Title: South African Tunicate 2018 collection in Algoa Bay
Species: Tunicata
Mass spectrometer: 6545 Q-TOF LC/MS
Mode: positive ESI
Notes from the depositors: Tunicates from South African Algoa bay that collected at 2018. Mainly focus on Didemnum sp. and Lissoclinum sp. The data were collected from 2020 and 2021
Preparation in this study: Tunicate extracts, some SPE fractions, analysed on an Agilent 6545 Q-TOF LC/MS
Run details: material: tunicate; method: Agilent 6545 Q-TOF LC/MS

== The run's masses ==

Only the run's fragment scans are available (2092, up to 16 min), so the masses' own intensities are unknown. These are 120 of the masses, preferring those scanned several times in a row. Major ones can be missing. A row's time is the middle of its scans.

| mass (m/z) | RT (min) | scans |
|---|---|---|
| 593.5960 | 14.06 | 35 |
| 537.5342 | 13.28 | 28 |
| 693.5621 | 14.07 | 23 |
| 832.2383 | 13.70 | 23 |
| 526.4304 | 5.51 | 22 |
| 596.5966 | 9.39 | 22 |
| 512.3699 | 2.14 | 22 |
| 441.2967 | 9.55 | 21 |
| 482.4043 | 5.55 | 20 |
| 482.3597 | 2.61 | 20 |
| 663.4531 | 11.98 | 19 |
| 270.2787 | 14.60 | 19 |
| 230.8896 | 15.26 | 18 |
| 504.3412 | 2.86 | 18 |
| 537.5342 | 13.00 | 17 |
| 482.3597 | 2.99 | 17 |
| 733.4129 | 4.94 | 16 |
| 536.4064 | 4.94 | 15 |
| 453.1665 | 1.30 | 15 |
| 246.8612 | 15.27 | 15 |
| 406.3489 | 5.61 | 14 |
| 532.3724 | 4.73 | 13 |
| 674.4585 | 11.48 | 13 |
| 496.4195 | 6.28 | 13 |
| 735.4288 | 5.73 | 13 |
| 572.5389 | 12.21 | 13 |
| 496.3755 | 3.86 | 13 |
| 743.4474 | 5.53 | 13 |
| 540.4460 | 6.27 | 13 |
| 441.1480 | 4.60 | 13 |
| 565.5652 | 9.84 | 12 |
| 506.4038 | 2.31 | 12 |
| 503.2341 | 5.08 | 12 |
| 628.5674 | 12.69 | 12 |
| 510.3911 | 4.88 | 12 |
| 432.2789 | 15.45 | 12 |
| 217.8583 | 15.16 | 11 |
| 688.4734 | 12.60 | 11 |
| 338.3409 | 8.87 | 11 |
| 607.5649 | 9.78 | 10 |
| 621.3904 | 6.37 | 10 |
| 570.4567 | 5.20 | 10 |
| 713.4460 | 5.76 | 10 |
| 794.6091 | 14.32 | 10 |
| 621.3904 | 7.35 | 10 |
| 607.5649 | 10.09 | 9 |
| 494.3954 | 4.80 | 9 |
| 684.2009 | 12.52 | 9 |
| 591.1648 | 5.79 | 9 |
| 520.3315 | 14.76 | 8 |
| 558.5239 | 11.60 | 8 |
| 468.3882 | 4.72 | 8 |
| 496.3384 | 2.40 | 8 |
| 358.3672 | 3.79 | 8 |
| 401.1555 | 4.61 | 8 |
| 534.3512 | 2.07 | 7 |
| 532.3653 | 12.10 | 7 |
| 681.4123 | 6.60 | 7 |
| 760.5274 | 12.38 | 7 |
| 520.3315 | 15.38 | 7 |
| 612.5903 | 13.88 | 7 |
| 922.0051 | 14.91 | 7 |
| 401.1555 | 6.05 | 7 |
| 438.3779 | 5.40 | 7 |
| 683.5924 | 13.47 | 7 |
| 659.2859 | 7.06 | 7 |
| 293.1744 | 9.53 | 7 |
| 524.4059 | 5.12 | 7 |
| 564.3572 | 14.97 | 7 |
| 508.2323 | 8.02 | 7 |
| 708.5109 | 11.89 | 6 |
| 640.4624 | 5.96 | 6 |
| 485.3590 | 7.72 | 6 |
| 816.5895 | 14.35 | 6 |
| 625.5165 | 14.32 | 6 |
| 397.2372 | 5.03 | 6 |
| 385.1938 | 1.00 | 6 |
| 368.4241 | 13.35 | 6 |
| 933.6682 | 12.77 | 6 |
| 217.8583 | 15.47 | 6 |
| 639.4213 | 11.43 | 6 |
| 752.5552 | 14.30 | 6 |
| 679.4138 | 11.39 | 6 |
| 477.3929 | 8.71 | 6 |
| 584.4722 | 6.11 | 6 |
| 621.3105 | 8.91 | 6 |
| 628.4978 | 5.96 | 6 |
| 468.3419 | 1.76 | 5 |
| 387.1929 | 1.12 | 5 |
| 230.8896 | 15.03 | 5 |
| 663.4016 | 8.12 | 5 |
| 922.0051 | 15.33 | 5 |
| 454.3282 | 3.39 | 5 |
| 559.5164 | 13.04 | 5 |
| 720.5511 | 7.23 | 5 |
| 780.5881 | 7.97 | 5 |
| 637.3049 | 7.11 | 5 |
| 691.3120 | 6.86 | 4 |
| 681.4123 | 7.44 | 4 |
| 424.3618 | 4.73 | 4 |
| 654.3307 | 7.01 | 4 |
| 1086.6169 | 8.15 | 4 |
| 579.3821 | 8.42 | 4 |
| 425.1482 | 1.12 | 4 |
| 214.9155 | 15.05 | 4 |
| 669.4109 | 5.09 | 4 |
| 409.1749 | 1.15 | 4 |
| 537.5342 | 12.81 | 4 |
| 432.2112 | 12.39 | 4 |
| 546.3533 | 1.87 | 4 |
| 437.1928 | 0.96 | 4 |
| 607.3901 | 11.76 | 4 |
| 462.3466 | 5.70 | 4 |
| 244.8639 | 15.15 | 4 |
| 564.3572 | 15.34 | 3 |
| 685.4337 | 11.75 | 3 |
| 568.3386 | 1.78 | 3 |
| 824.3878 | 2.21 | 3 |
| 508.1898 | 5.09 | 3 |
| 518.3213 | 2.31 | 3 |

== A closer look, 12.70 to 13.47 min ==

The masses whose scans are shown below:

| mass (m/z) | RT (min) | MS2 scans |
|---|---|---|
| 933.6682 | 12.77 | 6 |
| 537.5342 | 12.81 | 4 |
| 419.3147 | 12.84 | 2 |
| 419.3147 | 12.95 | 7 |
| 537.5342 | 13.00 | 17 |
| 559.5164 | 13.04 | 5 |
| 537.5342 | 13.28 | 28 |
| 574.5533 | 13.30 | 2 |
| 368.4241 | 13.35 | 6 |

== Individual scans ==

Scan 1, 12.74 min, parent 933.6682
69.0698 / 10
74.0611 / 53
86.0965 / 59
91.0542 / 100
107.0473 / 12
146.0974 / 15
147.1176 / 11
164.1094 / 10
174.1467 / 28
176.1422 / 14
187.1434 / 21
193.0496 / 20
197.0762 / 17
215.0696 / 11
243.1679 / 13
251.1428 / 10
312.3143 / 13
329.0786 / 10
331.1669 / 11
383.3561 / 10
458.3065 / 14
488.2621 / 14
By mass alone: 147.1176 C11H15+, 91.0542 C7H7+, 86.0965 C5H12N+, 69.0698 C5H9+. Commonly read as 91.0542 (benzyl or tropylium), 86.0965 (leucine or isoleucine immonium), though other structures fit.

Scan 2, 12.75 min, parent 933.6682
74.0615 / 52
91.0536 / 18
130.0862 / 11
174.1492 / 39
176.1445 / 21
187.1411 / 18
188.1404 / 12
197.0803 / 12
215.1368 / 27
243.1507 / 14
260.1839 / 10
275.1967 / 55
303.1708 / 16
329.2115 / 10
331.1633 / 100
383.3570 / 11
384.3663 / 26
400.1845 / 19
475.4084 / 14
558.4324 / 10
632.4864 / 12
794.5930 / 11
By mass alone: 174.1492 C9H20NO2+, 91.0536 C7H7+. Commonly read as 91.0536 (benzyl or tropylium), though other structures fit.

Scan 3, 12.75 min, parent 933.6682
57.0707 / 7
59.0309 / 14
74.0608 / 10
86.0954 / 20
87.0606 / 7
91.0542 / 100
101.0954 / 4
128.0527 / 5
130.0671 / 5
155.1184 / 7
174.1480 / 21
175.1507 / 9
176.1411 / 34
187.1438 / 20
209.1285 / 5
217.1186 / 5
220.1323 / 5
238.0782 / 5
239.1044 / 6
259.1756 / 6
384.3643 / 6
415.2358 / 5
By mass alone: 155.1184 C8H15N2O+, 91.0542 C7H7+, 74.0608 C3H8NO+, 57.0707 C4H9+. Commonly read as 91.0542 (benzyl or tropylium), though other structures fit.

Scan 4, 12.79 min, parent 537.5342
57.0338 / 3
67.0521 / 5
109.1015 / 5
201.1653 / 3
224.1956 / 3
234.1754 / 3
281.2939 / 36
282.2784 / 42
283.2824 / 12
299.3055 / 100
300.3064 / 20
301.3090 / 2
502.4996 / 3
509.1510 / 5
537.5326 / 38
Tentatively N-[2-(hexadecanoylamino)ethyl]hexadecanamide, CCCCCCCCCCCCCCCC(=O)NCCNC(=O)CCCCCCCCCCCCCCC or a related isomer (C34H68N2O2, [M+H]+). Likely class: Fatty Acyls.
Fragment ions: 109.1015 = C8H13+; 281.2939 = C18H37N2+; 282.2784 = C18H36NO+; 299.3055 = C18H39N2O+; 537.5326 = C34H69N2O2+ precursor

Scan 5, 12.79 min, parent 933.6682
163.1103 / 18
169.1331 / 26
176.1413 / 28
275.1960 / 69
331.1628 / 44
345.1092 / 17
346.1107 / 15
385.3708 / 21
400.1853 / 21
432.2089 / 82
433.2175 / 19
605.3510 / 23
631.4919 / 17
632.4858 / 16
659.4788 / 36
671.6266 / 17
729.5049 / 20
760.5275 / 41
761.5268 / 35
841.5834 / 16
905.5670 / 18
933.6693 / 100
No confident match or formula.

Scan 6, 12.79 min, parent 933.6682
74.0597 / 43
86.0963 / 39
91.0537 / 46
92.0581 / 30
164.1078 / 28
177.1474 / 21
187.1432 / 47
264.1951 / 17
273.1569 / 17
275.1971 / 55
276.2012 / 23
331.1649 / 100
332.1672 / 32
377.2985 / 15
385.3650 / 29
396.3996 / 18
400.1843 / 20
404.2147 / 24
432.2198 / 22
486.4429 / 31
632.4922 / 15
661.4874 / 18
By mass alone: 164.1078 C10H14NO+, 91.0537 C7H7+, 86.0963 C5H12N+, 74.0597 C3H8NO+. Commonly read as 91.0537 (benzyl or tropylium), 86.0963 (leucine or isoleucine immonium), though other structures fit.

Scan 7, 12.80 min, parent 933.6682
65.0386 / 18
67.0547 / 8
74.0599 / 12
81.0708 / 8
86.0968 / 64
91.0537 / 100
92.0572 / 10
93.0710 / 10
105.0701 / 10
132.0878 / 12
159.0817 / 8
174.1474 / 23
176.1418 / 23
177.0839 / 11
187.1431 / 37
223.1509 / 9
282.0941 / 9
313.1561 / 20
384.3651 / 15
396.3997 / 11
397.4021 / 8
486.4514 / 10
By mass alone: 105.0701 C8H9+, 91.0537 C7H7+, 86.0968 C5H12N+, 74.0599 C3H8NO+, 67.0547 C5H7+, 65.0386 C5H5+. Commonly read as 91.0537 (benzyl or tropylium), 86.0968 (leucine or isoleucine immonium), though other structures fit.

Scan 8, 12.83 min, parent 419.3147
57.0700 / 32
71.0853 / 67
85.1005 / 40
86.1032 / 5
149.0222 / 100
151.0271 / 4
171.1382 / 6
By mass alone: 171.1382 C10H19O2+, 85.1005 C6H13+, 71.0853 C5H11+, 57.0700 C4H9+.

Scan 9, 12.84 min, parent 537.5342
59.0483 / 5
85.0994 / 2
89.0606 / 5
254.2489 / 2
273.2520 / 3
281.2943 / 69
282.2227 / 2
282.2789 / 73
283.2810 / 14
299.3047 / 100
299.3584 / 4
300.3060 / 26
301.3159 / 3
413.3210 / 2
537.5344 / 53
Tentatively N-[2-(hexadecanoylamino)ethyl]hexadecanamide, CCCCCCCCCCCCCCCC(=O)NCCNC(=O)CCCCCCCCCCCCCCC or a related isomer (C34H68N2O2, [M+H]+).
Fragment ions: 59.0483 = C3H7O+; 281.2943 = C18H37N2+; 282.2789 = C18H36NO+; 299.3047 = C18H39N2O+; 537.5344 = C34H69N2O2+ precursor

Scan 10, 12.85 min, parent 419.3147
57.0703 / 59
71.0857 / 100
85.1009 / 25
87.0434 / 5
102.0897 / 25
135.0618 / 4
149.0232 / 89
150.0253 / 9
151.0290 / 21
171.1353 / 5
By mass alone: 85.1009 C6H13+, 71.0857 C5H11+, 57.0703 C4H9+.

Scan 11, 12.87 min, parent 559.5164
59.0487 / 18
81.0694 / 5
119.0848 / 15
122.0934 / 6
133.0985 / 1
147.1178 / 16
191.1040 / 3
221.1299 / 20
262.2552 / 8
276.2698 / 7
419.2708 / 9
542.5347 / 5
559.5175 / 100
Best ion formula, uncertain: C34H68N2NaO2+. This ion alone may not settle the call.
Fragment ions: 59.0487 = C3H7O+; 81.0694 = C6H9+; 119.0848 = C9H11+; 122.0934 = C6H13NNa+; 191.1040 = C10H16NaO2+; 276.2698 = C19H34N+; 559.5175 = C34H68N2NaO2+ precursor

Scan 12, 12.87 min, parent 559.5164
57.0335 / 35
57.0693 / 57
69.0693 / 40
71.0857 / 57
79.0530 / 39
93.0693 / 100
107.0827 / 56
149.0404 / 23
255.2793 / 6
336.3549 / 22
Best ion formula, uncertain: C34H68N2NaO2+. This ion alone may not settle the call.
Fragment ions: 57.0335 = C3H5O+; 57.0693 = C4H9+; 69.0693 = C5H9+; 71.0857 = C5H11+; 93.0693 = C7H9+; 255.2793 = C16H35N2+

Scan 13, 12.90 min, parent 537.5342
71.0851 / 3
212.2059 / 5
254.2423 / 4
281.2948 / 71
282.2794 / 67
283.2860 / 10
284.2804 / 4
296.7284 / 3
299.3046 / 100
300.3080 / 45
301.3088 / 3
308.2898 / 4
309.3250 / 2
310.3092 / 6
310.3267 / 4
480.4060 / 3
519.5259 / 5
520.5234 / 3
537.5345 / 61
Tentatively N-[2-(hexadecanoylamino)ethyl]hexadecanamide, CCCCCCCCCCCCCCCC(=O)NCCNC(=O)CCCCCCCCCCCCCCC or a related isomer (C34H68N2O2, [M+H]+). Likely class: Fatty Acyls.
Fragment ions: 281.2948 = C18H37N2+; 282.2794 = C18H36NO+; 299.3046 = C18H39N2O+; 310.3092 = C20H40NO+; 519.5259 = C34H67N2O+ (H2O lost); 537.5345 = C34H69N2O2+ precursor

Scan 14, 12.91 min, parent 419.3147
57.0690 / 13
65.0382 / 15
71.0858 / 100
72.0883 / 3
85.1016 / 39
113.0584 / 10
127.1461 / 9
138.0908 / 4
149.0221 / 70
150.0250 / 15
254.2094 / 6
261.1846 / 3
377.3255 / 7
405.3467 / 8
Tentatively Diisononyl phthalate, CC(C)CCCCCCOC(=O)c1ccccc1C(=O)OCCCCCCC(C)C or a related isomer (C26H42O4, [M+H]+). Likely class: Benzene and substituted derivatives. This scan alone may not settle the call.
Fragment ions: 57.0690 = C4H9+; 65.0382 = C5H5+; 71.0858 = C5H11+; 85.1016 = C6H13+
Structure candidates for C26H42O4 [M+H]+, most likely first: 23% Diisononyl phthalate, CC(C)CCCCCCOC(=O)c1ccccc1C(=O)OCCCCCCC(C)C; 14% Octyl decyl phthalate, CCCCCCCCCCOC(=O)c1ccccc1C(=O)OCCCCCCCC; 9% Dinonyl phthalate, CCCCCCCCCOC(=O)c1ccccc1C(=O)OCCCCCCCCC; 4% Bis(3,5,5-trimethylhexyl) phthalate, CC(CCOC(=O)c1ccccc1C(=O)OCCC(C)CC(C)(C)C)CC(C)(C)C; 4% CCCC(C)CC(C)COC(=O)c1ccccc1C(=O)OCCCC(C)CC(C)C; 46% something else

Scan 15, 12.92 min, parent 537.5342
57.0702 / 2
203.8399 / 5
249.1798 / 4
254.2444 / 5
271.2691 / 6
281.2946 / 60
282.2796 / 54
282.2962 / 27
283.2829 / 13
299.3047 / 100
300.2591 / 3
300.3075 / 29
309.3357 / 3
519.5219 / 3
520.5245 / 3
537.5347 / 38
Tentatively N-[2-(hexadecanoylamino)ethyl]hexadecanamide, CCCCCCCCCCCCCCCC(=O)NCCNC(=O)CCCCCCCCCCCCCCC or a related isomer (C34H68N2O2, [M+H]+). Likely class: Fatty Acyls.
Fragment ions: 281.2946 = C18H37N2+; 282.2796 = C18H36NO+; 299.3047 = C18H39N2O+; 537.5347 = C34H69N2O2+ precursor

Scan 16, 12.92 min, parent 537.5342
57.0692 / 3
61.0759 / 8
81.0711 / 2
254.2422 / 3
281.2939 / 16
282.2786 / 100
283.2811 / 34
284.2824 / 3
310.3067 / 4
Tentatively N-[2-(hexadecanoylamino)ethyl]hexadecanamide, CCCCCCCCCCCCCCCC(=O)NCCNC(=O)CCCCCCCCCCCCCCC or a related isomer (C34H68N2O2, [M+H]+).
Fragment ions: 61.0759 = C2H9N2+; 281.2939 = C18H37N2+; 282.2786 = C18H36NO+

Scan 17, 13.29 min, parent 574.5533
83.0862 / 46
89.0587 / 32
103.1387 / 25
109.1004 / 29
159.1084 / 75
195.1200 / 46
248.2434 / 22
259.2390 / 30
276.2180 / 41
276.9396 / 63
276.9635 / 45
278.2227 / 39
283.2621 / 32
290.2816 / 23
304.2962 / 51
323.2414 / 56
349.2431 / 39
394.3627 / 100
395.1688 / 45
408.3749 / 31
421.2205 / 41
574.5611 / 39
By mass alone: 109.1004 C8H13+, 83.0862 C6H11+.

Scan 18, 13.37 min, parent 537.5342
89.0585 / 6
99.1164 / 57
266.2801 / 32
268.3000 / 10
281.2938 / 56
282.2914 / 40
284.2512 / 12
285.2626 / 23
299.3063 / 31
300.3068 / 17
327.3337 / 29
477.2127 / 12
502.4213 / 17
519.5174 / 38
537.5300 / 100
By mass alone: 99.1164 C7H15+. Formula candidates: C34H69N2O2+ 0.16.

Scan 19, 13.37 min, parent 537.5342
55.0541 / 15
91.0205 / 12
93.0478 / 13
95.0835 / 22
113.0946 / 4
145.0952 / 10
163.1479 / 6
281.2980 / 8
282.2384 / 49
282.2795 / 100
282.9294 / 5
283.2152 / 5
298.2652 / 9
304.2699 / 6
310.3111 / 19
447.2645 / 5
Best ion formula, uncertain: C34H69N2O2+.
Fragment ions: 55.0541 = C4H7+; 163.1479 = C12H19+; 282.2795 = C18H36NO+; 310.3111 = C20H40NO+

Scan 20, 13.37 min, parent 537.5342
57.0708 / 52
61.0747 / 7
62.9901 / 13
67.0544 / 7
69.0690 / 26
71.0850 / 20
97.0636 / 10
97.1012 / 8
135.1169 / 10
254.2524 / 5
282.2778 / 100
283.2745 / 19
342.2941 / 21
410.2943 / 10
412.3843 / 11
Ion C34H69N2O2+, likely [M+H]+ of C34H68N2O2; structure open.
Fragment ions: 57.0708 = C4H9+; 67.0544 = C5H7+; 69.0690 = C5H9+; 71.0850 = C5H11+; 97.1012 = C7H13+; 135.1169 = C10H15+; 282.2778 = C18H36NO+; 283.2745 = C17H35N2O+
Structure candidates for C34H68N2O2 [M+H]+, most likely first: 38% N-[2-(hexadecanoylamino)ethyl]hexadecanamide, CCCCCCCCCCCCCCCC(=O)NCCNC(=O)CCCCCCCCCCCCCCC; 62% something else

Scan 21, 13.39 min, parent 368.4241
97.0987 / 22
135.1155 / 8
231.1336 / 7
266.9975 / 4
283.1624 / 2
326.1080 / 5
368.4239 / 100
Best ion formula, uncertain: C25H54N+. This scan alone may not settle the call.

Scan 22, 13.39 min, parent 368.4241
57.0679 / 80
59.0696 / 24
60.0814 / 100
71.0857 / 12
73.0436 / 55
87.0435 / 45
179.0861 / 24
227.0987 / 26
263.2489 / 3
Best ion formula, uncertain: C25H54N+. This scan alone may not settle the call. Much of the strong signal is not assigned to this ion.

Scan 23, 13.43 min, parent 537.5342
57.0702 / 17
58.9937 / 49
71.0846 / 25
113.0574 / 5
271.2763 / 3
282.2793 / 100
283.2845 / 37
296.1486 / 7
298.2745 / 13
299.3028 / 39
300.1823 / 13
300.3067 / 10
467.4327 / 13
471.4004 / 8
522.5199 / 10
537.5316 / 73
Best ion formula, uncertain: C34H69N2O2+.

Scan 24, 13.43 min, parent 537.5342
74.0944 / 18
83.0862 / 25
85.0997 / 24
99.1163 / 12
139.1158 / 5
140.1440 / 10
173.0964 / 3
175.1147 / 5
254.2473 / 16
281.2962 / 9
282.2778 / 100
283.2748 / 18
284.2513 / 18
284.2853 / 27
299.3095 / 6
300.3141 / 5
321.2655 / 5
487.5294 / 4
Tentatively N-[2-(hexadecanoylamino)ethyl]hexadecanamide, CCCCCCCCCCCCCCCC(=O)NCCNC(=O)CCCCCCCCCCCCCCC or a related isomer (C34H68N2O2, [M+H]+). Likely class: Fatty Acyls. This scan alone may not settle the call.
Fragment ions: 83.0862 = C6H11+; 99.1163 = C7H15+; 140.1440 = C9H18N+; 254.2473 = C16H32NO+; 281.2962 = C18H37N2+; 282.2778 = C18H36NO+; 283.2748 = C17H35N2O+; 284.2513 = C21H32+•

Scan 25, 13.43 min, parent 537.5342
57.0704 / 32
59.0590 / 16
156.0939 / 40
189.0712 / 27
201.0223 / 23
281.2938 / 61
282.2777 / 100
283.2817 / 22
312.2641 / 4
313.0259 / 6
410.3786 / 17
Best ion formula, uncertain: C34H69N2O2+.
Fragment ions: 57.0704 = C4H9+; 281.2938 = C18H37N2+; 282.2777 = C18H36NO+
Structure candidates for C34H68N2O2 [M+H]+, most likely first: 46% N-[2-(hexadecanoylamino)ethyl]hexadecanamide, CCCCCCCCCCCCCCCC(=O)NCCNC(=O)CCCCCCCCCCCCCCC; 54% something else

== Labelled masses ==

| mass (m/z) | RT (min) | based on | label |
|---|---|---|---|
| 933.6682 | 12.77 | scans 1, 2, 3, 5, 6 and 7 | no label |
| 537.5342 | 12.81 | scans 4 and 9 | tentatively N-[2-(hexadecanoylamino)ethyl]hexadecanamide or an isomer, C34H68N2O2 [M+H]+, usually a lab contaminant |
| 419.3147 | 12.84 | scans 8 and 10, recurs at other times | no label (perhaps background, or a peak's tail) |
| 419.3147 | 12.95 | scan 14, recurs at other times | tentatively Diisononyl phthalate or an isomer, C26H42O4 [M+H]+, usually a lab contaminant (perhaps background, or a peak's tail) |
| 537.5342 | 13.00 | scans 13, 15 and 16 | tentatively N-[2-(hexadecanoylamino)ethyl]hexadecanamide or an isomer, C34H68N2O2 [M+H]+, usually a lab contaminant |
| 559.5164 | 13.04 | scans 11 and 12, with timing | probably [M+Na]+ of the molecule that gives 537.5342 (tentatively N-[2-(hexadecanoylamino)ethyl]hexadecanamide or an isomer), usually a lab contaminant |
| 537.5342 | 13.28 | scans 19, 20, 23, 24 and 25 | tentatively N-[2-(hexadecanoylamino)ethyl]hexadecanamide or an isomer, C34H68N2O2 [M+H]+, usually a lab contaminant |
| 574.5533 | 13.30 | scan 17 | no label |
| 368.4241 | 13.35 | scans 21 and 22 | tentatively C25H54N+ |

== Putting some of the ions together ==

- At 13.00 min, 2 masses probably come from one molecule, tentatively N-[2-(hexadecanoylamino)ethyl]hexadecanamide or an isomer (C34H68N2O2), usually a lab contaminant: 537.5342 [M+H]+ and 559.5164 [M+Na]+.